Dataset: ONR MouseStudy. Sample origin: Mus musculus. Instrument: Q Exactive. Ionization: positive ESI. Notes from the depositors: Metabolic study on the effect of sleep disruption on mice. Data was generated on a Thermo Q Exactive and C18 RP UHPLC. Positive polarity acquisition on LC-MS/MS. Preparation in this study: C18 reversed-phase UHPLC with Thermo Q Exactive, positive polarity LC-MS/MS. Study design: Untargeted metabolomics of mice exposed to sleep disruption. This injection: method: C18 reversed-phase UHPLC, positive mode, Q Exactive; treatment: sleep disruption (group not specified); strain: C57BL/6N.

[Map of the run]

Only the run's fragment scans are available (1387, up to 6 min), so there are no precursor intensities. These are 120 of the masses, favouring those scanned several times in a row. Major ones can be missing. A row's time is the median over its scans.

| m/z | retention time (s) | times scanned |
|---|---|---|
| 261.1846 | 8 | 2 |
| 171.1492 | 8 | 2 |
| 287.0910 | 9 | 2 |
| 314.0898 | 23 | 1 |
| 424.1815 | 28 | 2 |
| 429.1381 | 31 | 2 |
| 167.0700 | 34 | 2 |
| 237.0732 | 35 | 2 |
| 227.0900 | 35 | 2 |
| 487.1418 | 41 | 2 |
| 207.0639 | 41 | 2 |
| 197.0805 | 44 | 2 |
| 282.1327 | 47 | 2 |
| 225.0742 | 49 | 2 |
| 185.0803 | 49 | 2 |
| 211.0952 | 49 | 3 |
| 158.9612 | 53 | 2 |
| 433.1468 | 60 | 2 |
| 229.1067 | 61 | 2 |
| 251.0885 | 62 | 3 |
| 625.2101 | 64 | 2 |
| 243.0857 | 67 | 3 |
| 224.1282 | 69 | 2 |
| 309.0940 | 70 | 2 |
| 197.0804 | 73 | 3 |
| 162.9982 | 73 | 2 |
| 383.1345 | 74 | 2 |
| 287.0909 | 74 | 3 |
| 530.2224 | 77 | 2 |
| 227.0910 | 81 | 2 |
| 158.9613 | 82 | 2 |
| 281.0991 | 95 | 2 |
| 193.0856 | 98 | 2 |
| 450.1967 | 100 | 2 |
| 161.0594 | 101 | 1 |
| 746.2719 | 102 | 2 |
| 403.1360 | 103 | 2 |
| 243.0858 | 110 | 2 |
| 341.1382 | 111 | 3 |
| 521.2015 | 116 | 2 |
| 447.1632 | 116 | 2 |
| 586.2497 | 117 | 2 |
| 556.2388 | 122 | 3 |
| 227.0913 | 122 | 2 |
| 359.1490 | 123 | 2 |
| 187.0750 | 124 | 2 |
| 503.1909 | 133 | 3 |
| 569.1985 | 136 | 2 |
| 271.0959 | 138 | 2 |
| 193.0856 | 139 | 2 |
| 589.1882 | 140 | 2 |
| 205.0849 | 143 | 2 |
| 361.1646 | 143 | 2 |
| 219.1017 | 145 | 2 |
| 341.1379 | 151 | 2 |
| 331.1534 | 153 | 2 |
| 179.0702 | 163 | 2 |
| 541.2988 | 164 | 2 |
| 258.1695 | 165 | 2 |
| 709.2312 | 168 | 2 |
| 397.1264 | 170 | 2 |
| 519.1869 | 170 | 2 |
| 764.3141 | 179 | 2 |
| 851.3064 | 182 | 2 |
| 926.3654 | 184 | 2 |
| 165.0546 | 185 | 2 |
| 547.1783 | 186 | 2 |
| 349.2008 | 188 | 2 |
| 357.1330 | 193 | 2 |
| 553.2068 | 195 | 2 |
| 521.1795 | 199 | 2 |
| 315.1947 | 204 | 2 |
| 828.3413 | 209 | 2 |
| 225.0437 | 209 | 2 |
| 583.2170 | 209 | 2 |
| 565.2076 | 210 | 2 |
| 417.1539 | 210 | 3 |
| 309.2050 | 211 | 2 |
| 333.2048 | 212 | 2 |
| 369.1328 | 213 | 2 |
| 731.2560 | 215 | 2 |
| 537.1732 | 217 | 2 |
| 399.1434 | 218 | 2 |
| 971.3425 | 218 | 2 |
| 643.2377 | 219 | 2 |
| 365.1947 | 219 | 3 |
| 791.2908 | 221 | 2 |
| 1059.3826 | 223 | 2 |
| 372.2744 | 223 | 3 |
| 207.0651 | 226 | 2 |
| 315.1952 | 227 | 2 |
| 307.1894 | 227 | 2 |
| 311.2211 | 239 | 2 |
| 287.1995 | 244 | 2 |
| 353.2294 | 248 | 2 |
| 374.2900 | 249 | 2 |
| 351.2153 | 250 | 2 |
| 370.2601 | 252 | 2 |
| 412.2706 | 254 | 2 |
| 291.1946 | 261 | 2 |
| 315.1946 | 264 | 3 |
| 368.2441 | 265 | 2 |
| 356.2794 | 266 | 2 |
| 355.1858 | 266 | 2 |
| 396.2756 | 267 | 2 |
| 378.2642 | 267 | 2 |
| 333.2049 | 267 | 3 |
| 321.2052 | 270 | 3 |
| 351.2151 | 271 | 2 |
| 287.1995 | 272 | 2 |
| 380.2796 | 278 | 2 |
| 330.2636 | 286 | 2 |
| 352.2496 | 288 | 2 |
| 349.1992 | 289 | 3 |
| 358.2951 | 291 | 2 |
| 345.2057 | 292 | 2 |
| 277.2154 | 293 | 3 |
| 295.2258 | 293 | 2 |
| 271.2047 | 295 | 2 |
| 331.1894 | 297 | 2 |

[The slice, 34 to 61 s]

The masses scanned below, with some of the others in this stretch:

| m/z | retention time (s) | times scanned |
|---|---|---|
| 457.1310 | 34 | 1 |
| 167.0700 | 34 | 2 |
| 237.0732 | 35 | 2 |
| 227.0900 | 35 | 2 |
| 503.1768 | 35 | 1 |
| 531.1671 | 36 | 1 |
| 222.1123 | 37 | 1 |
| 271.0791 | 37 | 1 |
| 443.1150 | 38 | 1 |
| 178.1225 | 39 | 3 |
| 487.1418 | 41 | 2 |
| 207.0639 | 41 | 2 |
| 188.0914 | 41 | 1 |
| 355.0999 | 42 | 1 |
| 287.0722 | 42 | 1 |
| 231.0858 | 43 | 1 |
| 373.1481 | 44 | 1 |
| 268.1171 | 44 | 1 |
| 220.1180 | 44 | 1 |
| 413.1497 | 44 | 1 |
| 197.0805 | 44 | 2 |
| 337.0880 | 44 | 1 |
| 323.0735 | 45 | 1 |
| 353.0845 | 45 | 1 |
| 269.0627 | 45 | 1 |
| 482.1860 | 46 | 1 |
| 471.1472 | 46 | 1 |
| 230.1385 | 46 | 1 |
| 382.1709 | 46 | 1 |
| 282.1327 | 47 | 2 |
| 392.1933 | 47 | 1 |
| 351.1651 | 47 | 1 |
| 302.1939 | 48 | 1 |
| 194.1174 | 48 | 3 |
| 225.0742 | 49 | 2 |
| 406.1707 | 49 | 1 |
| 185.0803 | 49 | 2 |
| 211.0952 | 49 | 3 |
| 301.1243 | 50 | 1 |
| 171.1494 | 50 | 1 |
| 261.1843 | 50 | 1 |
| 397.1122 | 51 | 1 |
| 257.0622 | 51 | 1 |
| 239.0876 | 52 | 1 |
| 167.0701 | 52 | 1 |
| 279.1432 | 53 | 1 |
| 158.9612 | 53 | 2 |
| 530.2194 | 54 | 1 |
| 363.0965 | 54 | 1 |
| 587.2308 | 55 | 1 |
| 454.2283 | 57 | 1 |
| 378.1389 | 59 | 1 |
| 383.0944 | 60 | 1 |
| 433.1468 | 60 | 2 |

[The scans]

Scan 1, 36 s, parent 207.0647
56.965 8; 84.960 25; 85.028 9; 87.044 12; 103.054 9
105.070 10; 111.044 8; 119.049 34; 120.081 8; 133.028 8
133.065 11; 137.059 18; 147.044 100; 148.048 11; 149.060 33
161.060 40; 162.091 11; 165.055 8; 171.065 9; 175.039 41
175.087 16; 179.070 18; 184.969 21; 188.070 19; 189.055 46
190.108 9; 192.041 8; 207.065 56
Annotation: Composition C11H11O4+; not identified further.
Fragment ions: 85.028: C4H5O2+ | 87.044: C4H7O2+ | 103.054: C8H7+ | 105.070: C8H9+ | 111.044: C6H7O2+ (C5H4O2 lost) | 119.049: C8H7O+ (C3H4O3 lost) | 133.028: C8H5O2+ (C3H6O2 lost) | 133.065: C9H9O+ (C2H2O3 lost) | 147.044: C9H7O2+ (C2H4O2 lost) | 149.060: C9H9O2+ (C2H2O2 lost) | 161.060: C10H9O2+ (CH2O2 lost) | 165.055: C9H9O3+ (C2H2O lost) | 175.039: C10H7O3+ (CH4O lost) | 179.070: C10H11O3+ (CO lost) | 189.055: C11H9O3+ (H2O lost) | 207.065: precursor

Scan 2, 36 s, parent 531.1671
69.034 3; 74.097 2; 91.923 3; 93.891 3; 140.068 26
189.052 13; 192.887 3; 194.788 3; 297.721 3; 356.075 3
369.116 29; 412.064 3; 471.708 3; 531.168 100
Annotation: Tentative composition C21H32NaO14+.
Fragment ions: 69.034: C4H5O+ | 189.052: C9H10NaO3+ | 369.116: C15H22NaO9+ | 531.168: precursor

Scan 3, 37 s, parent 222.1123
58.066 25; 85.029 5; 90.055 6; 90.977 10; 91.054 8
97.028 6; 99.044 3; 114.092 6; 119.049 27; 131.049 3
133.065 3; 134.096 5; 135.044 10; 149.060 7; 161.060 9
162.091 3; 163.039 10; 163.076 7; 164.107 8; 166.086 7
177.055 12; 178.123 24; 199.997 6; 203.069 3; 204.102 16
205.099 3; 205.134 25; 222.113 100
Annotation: Composition C12H16NO3+; not identified further.
Fragment ions: 58.066: C3H8N+ | 85.029: C4H5O2+ | 90.055: C3H8NO2+ | 91.054: C7H7+ | 97.028: C5H5O2+ | 99.044: C5H7O2+ | 114.092: C6H12NO+ | 119.049: C8H7O+ | 131.049: C9H7O+ (C3H9NO2 lost) | 133.065: C9H9O+ (C3H7NO2 lost) | 134.096: C9H12N+ (C3H4O3 lost) | 135.044: C8H7O2+ (C4H9NO lost) | 149.060: C9H9O2+ (C3H7NO lost) | 161.060: C10H9O2+ (C2H7NO lost) | 162.091: C10H12NO+ (C2H4O2 lost) | 163.039: C9H7O3+ (C3H9N lost) | 163.076: C10H11O2+ (C2H5NO lost) | 164.107: C10H14NO+ (C2H2O2 lost) | 166.086: C9H12NO2+ (C3H4O lost) | 177.055: C10H9O3+ (C2H7N lost) | 178.123: C11H16NO+ (CO2 lost) | 204.102: C12H14NO2+ (H2O lost) | 222.113: precursor

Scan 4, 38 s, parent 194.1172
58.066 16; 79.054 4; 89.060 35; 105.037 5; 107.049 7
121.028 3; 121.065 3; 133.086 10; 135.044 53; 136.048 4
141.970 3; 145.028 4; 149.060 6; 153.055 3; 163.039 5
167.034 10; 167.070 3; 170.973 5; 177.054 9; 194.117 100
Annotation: Composition C11H16NO2+; not identified further.
Chance of each structure for C11H16NO2 [M]+: 10% (4-carboxyphenyl)methyl-trimethylazanium, C[N+](C)(C)Cc1ccc(C(=O)O)cc1 | 90% not listed
Fragment ions: 58.066: C3H8N+ | 79.054: C6H7+ | 107.049: C7H7O+ (C4H9NO lost) | 121.028: C7H5O2+ (C4H11N lost) | 121.065: C8H9O+ (C3H7NO lost) | 135.044: C8H7O2+ (C3H9N lost) | 149.060: C9H9O2+ (C2H7N lost) | 194.117: precursor

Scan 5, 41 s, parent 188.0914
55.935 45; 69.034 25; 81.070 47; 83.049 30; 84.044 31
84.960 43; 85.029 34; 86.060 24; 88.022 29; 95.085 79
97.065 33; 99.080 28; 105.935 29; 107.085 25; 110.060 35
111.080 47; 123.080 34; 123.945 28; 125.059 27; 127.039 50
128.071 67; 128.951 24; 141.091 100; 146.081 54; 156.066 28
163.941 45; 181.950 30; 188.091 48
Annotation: Composition C8H14NO4+; not identified further. A better scan would help confirm this.
Fragment ions: 69.034: C4H5O+ | 81.070: C6H9+ | 83.049: C5H7O+ | 85.029: C4H5O2+ | 95.085: C7H11+ (CH3NO4 lost) | 97.065: C6H9O+ (C2H5NO3 lost) | 99.080: C6H11O+ (C2H3NO3 lost) | 111.080: C7H11O+ (CH3NO3 lost) | 125.059: C7H9O2+ (CH5NO2 lost) | 127.039: C6H7O3+ (C2H7NO lost) | 156.066: C7H10NO3+ (CH4O lost) | 188.091: precursor

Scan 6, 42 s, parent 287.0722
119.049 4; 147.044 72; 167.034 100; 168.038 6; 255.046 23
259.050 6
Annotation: C10H16NaO8+; most likely C10H16O8 as [M+Na]+. No structure assigned. A better scan would help confirm this.
Fragment ions: 119.049: C8H7O+ | 147.044: C9H7O2+ | 167.034: C8H7O4+ | 255.046: C9H12NaO7+ (CH4O lost)

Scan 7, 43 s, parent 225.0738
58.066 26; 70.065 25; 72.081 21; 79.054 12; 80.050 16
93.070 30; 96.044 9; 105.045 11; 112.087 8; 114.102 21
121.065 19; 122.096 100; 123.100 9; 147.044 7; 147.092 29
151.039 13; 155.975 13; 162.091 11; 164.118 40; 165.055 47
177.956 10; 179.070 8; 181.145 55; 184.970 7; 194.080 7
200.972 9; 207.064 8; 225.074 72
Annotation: Fragments with one fitting formula: 114.102 C5H12N3+, 112.087 C5H10N3+, 105.045 C6H5N2+, 93.070 C7H9+, 80.050 C5H6N+, 79.054 C6H7+, 72.081 C4H10N+, 70.065 C4H8N+, 58.066 C3H8N+. Possible markers: 70.065 (proline immonium).

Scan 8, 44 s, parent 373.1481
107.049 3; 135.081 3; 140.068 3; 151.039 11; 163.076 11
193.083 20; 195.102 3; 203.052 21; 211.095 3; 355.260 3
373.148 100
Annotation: Tentative composition C15H26NaO9+.
Fragment ions: 107.049: C7H7O+ | 135.081: C9H11O+ | 151.039: C8H7O3+ | 163.076: C10H11O2+ | 193.083: C9H14NaO3+ | 195.102: C11H15O3+ | 203.052: C6H12NaO6+ | 211.095: C11H15O4+ | 373.148: precursor

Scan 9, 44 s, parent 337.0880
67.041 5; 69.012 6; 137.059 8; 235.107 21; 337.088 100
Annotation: Tentative composition C14H18NaO8+. Another ion of the same compound would help confirm this.

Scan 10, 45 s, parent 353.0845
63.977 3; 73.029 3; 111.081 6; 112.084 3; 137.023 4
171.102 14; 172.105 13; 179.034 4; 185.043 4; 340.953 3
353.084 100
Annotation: Composition C14H18NaO9+; not identified further. A better scan would help confirm this.
Chance of each structure for C14H18O9 [M+Na]+: 7% COc1ccc(OC2OC(CO)C(O)C(O)C2O)c(C(=O)O)c1 | 7% O=C(O)Cc1ccc(O)c(OC2OC(CO)C(O)C(O)C2O)c1 | 3% COc1ccc(C(=O)O)c(OC2OC(CO)C(O)C(O)C2O)c1 (in silico) | 83% not listed
Fragment ions: 73.029: C3H5O2+ | 111.081: C7H11O+ | 137.023: C7H5O3+ | 171.102: C9H15O3+ | 179.034: C9H7O4+ | 185.043: C6H10NaO5+ | 353.084: precursor

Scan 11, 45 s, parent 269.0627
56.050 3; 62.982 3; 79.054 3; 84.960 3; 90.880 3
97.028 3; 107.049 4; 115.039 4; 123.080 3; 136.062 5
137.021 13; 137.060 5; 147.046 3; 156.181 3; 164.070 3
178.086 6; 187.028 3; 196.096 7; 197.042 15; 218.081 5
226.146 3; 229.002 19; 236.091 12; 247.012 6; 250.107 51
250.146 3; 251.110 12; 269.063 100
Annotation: Tentative composition C10H14NaO7+. A better scan would help confirm this.

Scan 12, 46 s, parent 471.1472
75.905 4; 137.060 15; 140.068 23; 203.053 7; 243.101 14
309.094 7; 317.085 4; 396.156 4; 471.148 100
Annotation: Tentative composition C19H28NaO12+.
Chance of each structure for C19H28O12 [M+Na]+: 13% COc1ccc(C2OC(CO)C(O)C(OC3OC(CO)C(O)C(O)C3O)C2O)cc1O | 87% not listed
Fragment ions: 203.053: C6H12NaO6+ | 243.101: C15H15O3+ | 309.094: C13H18NaO7+ | 471.148: precursor

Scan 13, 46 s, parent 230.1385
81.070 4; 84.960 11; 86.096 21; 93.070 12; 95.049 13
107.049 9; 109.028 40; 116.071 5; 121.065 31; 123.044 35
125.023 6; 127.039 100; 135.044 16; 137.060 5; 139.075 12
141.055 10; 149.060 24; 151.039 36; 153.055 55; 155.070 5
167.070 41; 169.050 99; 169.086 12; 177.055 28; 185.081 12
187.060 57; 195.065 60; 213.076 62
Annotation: Tentative composition C11H20NO4+.
Fragment ions: 81.070: C6H9+ | 93.070: C7H9+ | 95.049: C6H7O+ | 107.049: C7H7O+ | 109.028: C6H5O2+ | 121.065: C8H9O+ | 123.044: C7H7O2+ | 125.023: C6H5O3+ | 127.039: C6H7O3+ | 135.044: C8H7O2+ | 139.075: C8H11O2+ (C3H9NO2 lost) | 141.055: C7H9O3+ (C4H11NO lost) | 149.060: C9H9O2+ | 153.055: C8H9O3+ | 155.070: C8H11O3+ (C3H9NO lost) | 167.070: C9H11O3+ | 169.086: C9H13O3+ (C2H7NO lost) | 185.081: C9H13O4+ (C2H7N lost)

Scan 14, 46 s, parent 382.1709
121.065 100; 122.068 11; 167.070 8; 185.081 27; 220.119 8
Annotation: Tentative composition C15H28NO10+. A better scan would help confirm this.
Fragment ions: 121.065: C8H9O+ | 167.070: C9H11O3+ | 185.081: C9H13O4+ | 220.119: C9H18NO5+

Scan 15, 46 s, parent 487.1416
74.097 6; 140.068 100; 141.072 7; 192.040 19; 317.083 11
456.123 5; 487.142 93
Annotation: Tentative composition C19H28NaO13+.

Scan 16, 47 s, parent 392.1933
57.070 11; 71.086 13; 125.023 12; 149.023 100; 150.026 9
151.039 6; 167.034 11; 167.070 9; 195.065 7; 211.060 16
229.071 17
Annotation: Fragments with one fitting formula: 71.086 C5H11+, 57.070 C4H9+.

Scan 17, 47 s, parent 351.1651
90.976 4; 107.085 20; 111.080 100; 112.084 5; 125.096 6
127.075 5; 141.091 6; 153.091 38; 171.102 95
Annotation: C15H27O9+; most likely C15H26O9 as [M+H]+. No structure assigned.
Fragment ions: 107.085: C8H11+ | 111.080: C7H11O+ | 125.096: C8H13O+ | 127.075: C7H11O2+ | 141.091: C8H13O2+ | 153.091: C9H13O2+ | 171.102: C9H15O3+

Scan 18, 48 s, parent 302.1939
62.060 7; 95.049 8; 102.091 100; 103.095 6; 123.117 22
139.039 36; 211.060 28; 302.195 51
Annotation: Tentatively CC1(C)CC(OC(=O)CCC(=O)O)CC(C)(C)N1CCO (C15H27NO5, [M+H]+).
Chance of each structure for C15H27NO5 [M+H]+: 57% CC1(C)CC(OC(=O)CCC(=O)O)CC(C)(C)N1CCO | 5% CC1(C)CC(O)CC(C)(C)N1CCOC(=O)CCC(=O)O | 4% CCON1C(C)(C)CC(OC(=O)CCC(=O)O)CC1(C)C | 3% CC(O)N1C(C)(C)CC(OC(=O)CCC(=O)O)CC1(C)C | 31% not listed
Fragment ions: 62.060: C2H8NO+ | 95.049: C6H7O+ | 102.091: C5H12NO+ | 123.117: C9H15+ | 139.039: C7H7O3+ | 302.195: precursor

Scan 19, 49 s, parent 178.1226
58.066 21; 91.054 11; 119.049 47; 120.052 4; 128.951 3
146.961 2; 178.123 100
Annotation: Composition C11H16NO+; not identified further.
Chance of each structure for C11H16NO [M]+: 34% (3-formylphenyl)methyl-trimethylazanium, C[N+](C)(C)Cc1cccc(C=O)c1 | 27% (2-formylphenyl)methyl-trimethylazanium, C[N+](C)(C)Cc1ccccc1C=O | 16% trimethyl(phenacyl)azanium, C[N+](C)(C)CC(=O)c1ccccc1 | 4% (4-formylphenyl)methyl-trimethylazanium, C[N+](C)(C)Cc1ccc(C=O)cc1 | 19% not listed
Fragment ions: 58.066: C3H8N+ | 91.054: C7H7+ (C4H9NO lost) | 119.049: C8H7O+ (C3H9N lost) | 178.123: precursor

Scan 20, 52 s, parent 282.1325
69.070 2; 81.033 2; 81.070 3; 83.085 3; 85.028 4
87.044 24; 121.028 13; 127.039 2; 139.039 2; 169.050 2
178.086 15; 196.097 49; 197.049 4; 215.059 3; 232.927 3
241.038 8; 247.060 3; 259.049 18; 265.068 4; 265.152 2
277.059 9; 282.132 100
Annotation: Fragments with one fitting formula: 87.044 C4H7O2+, 85.028 C4H5O2+, 83.085 C6H11+, 81.070 C6H9+.

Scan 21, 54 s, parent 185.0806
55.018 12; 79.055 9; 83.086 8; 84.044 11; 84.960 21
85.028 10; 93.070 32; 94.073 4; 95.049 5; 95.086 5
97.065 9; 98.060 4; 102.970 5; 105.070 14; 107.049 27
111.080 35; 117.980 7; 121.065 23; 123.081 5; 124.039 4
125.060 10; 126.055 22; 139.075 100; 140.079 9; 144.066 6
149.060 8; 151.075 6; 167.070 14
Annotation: C9H13O4+; most likely C9H12O4 as [M+H]+. No structure assigned.
Fragment ions: 55.018: C3H3O+ | 79.055: C6H7+ | 83.086: C6H11+ | 85.028: C4H5O2+ | 93.070: C7H9+ (C2H4O4 lost) | 95.049: C6H7O+ (C3H6O3 lost) | 95.086: C7H11+ (C2H2O4 lost) | 97.065: C6H9O+ (C3H4O3 lost) | 105.070: C8H9+ (CH4O4 lost) | 107.049: C7H7O+ (C2H6O3 lost) | 111.080: C7H11O+ (C2H2O3 lost) | 121.065: C8H9O+ (CH2O2 + H2O lost) | 123.081: C8H11O+ (CH2O3 lost) | 125.060: C7H9O2+ (C2H4O2 lost) | 139.075: C8H11O2+ (CH2O2 lost) | 149.060: C9H9O2+ (2 H2O lost) | 167.070: C9H11O3+ (H2O lost)

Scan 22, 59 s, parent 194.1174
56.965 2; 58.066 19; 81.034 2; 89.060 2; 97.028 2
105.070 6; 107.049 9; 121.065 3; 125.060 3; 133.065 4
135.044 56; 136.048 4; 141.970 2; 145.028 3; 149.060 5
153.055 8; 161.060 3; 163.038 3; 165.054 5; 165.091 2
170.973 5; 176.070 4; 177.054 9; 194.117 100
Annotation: C11H16NO2+; most likely C11H15NO2 as [M+H]+. No structure assigned.
Fragment ions: 58.066: C3H8N+ | 81.034: C5H5O+ | 97.028: C5H5O2+ (C6H11N lost) | 105.070: C8H9+ (C3H7NO2 lost) | 107.049: C7H7O+ (C4H9NO lost) | 121.065: C8H9O+ (C3H7NO lost) | 125.060: C7H9O2+ (C4H7N lost) | 133.065: C9H9O+ (C2H7NO lost) | 135.044: C8H7O2+ (C3H9N lost) | 149.060: C9H9O2+ (C2H7N lost) | 165.091: C10H13O2+ (CH3N lost) | 194.117: precursor

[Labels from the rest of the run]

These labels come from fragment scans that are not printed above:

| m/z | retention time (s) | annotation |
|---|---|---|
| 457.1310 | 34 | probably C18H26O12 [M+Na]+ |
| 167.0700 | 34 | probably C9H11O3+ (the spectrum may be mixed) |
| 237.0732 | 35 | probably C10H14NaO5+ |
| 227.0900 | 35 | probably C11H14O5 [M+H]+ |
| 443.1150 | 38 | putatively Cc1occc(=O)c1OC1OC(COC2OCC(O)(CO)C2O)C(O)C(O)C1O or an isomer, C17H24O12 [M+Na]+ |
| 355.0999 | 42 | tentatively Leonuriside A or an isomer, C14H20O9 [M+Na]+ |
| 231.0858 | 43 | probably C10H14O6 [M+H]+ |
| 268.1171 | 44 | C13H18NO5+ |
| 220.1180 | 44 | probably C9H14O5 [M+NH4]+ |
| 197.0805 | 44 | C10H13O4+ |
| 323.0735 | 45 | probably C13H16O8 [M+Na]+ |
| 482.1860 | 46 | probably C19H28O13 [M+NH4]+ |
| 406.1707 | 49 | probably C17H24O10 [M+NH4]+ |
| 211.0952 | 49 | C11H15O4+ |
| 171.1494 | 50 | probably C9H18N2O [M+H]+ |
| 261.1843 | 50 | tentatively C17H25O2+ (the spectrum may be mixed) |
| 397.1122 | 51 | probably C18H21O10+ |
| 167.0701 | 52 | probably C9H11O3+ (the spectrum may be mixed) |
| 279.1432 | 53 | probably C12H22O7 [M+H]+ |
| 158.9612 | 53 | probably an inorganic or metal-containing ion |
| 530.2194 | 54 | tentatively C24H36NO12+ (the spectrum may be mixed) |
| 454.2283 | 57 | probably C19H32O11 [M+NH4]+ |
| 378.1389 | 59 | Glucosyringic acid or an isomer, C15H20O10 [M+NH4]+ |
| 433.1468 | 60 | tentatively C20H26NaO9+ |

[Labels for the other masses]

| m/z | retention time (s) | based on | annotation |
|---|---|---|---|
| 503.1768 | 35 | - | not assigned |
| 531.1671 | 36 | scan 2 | tentatively C21H32NaO14+ |
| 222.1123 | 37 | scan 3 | C12H16NO3+ |
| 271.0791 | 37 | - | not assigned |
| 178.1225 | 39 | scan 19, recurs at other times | C11H16NO+ (perhaps background, or a peak's tail) |
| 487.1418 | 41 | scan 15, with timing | probably [M+Na]+ of the molecule that gives 482.1860 (C19H28O13) |
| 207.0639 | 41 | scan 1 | C11H11O4+ |
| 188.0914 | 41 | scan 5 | probably C8H14NO4+ |
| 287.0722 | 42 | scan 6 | probably C10H16O8 [M+Na]+ |
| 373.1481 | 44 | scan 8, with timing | probably [M+Na]+ of the molecule that gives 351.1651 (C15H26O9) |
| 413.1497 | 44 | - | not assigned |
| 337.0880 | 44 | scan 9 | tentatively C14H18NaO8+ |
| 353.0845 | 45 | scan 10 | probably C14H18NaO9+ |
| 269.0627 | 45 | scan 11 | tentatively C10H14NaO7+ |
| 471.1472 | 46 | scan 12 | tentatively C19H28NaO12+ |
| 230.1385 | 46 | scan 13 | tentatively C11H20NO4+ |
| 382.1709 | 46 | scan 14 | tentatively C15H28NO10+ |
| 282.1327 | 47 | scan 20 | not assigned |
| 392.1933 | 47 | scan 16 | not assigned |
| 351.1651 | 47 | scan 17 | probably C15H26O9 [M+H]+ |
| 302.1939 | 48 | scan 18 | tentatively CC1(C)CC(OC(=O)CCC(=O)O)CC(C)(C)N1CCO, C15H27NO5 [M+H]+, usually a lab contaminant |
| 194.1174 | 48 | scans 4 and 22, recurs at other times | probably C11H15NO2 [M+H]+ (perhaps background, or a peak's tail) |
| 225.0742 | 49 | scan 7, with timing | probably [M+Na]+ of the molecule that gives 220.1180 (C9H14O5) |
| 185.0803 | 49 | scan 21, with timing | probably [M+H-H2O]+ of the molecule that gives 220.1180 (C9H14O5) |
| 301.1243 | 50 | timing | probably [M+Na]+ of the molecule that gives 279.1432 (C12H22O7) |
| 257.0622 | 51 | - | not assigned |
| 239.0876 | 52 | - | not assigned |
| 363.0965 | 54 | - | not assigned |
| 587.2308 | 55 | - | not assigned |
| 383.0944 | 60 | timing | probably [M+Na]+ of the molecule that gives 378.1389 (Glucosyringic acid or an isomer) |

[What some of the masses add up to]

- At 44 s, 3 masses probably come from one molecule, C9H14O5: 220.1180 [M+NH4]+, 225.0742 [M+Na]+ and 185.0803 [M+H-H2O]+.
- At 46 s, 2 masses probably come from one molecule, C19H28O13: 482.1860 [M+NH4]+ and 487.1418 [M+Na]+.
- At 47 s, 2 masses probably come from one molecule, C15H26O9: 351.1651 [M+H]+ and 373.1481 [M+Na]+.
- At 53 s, 2 masses probably come from one molecule, C12H22O7: 279.1432 [M+H]+ and 301.1243 [M+Na]+.
- At 59 s, 2 masses probably come from one molecule, Glucosyringic acid or an isomer (C15H20O10): 378.1389 [M+NH4]+ and 383.0944 [M+Na]+.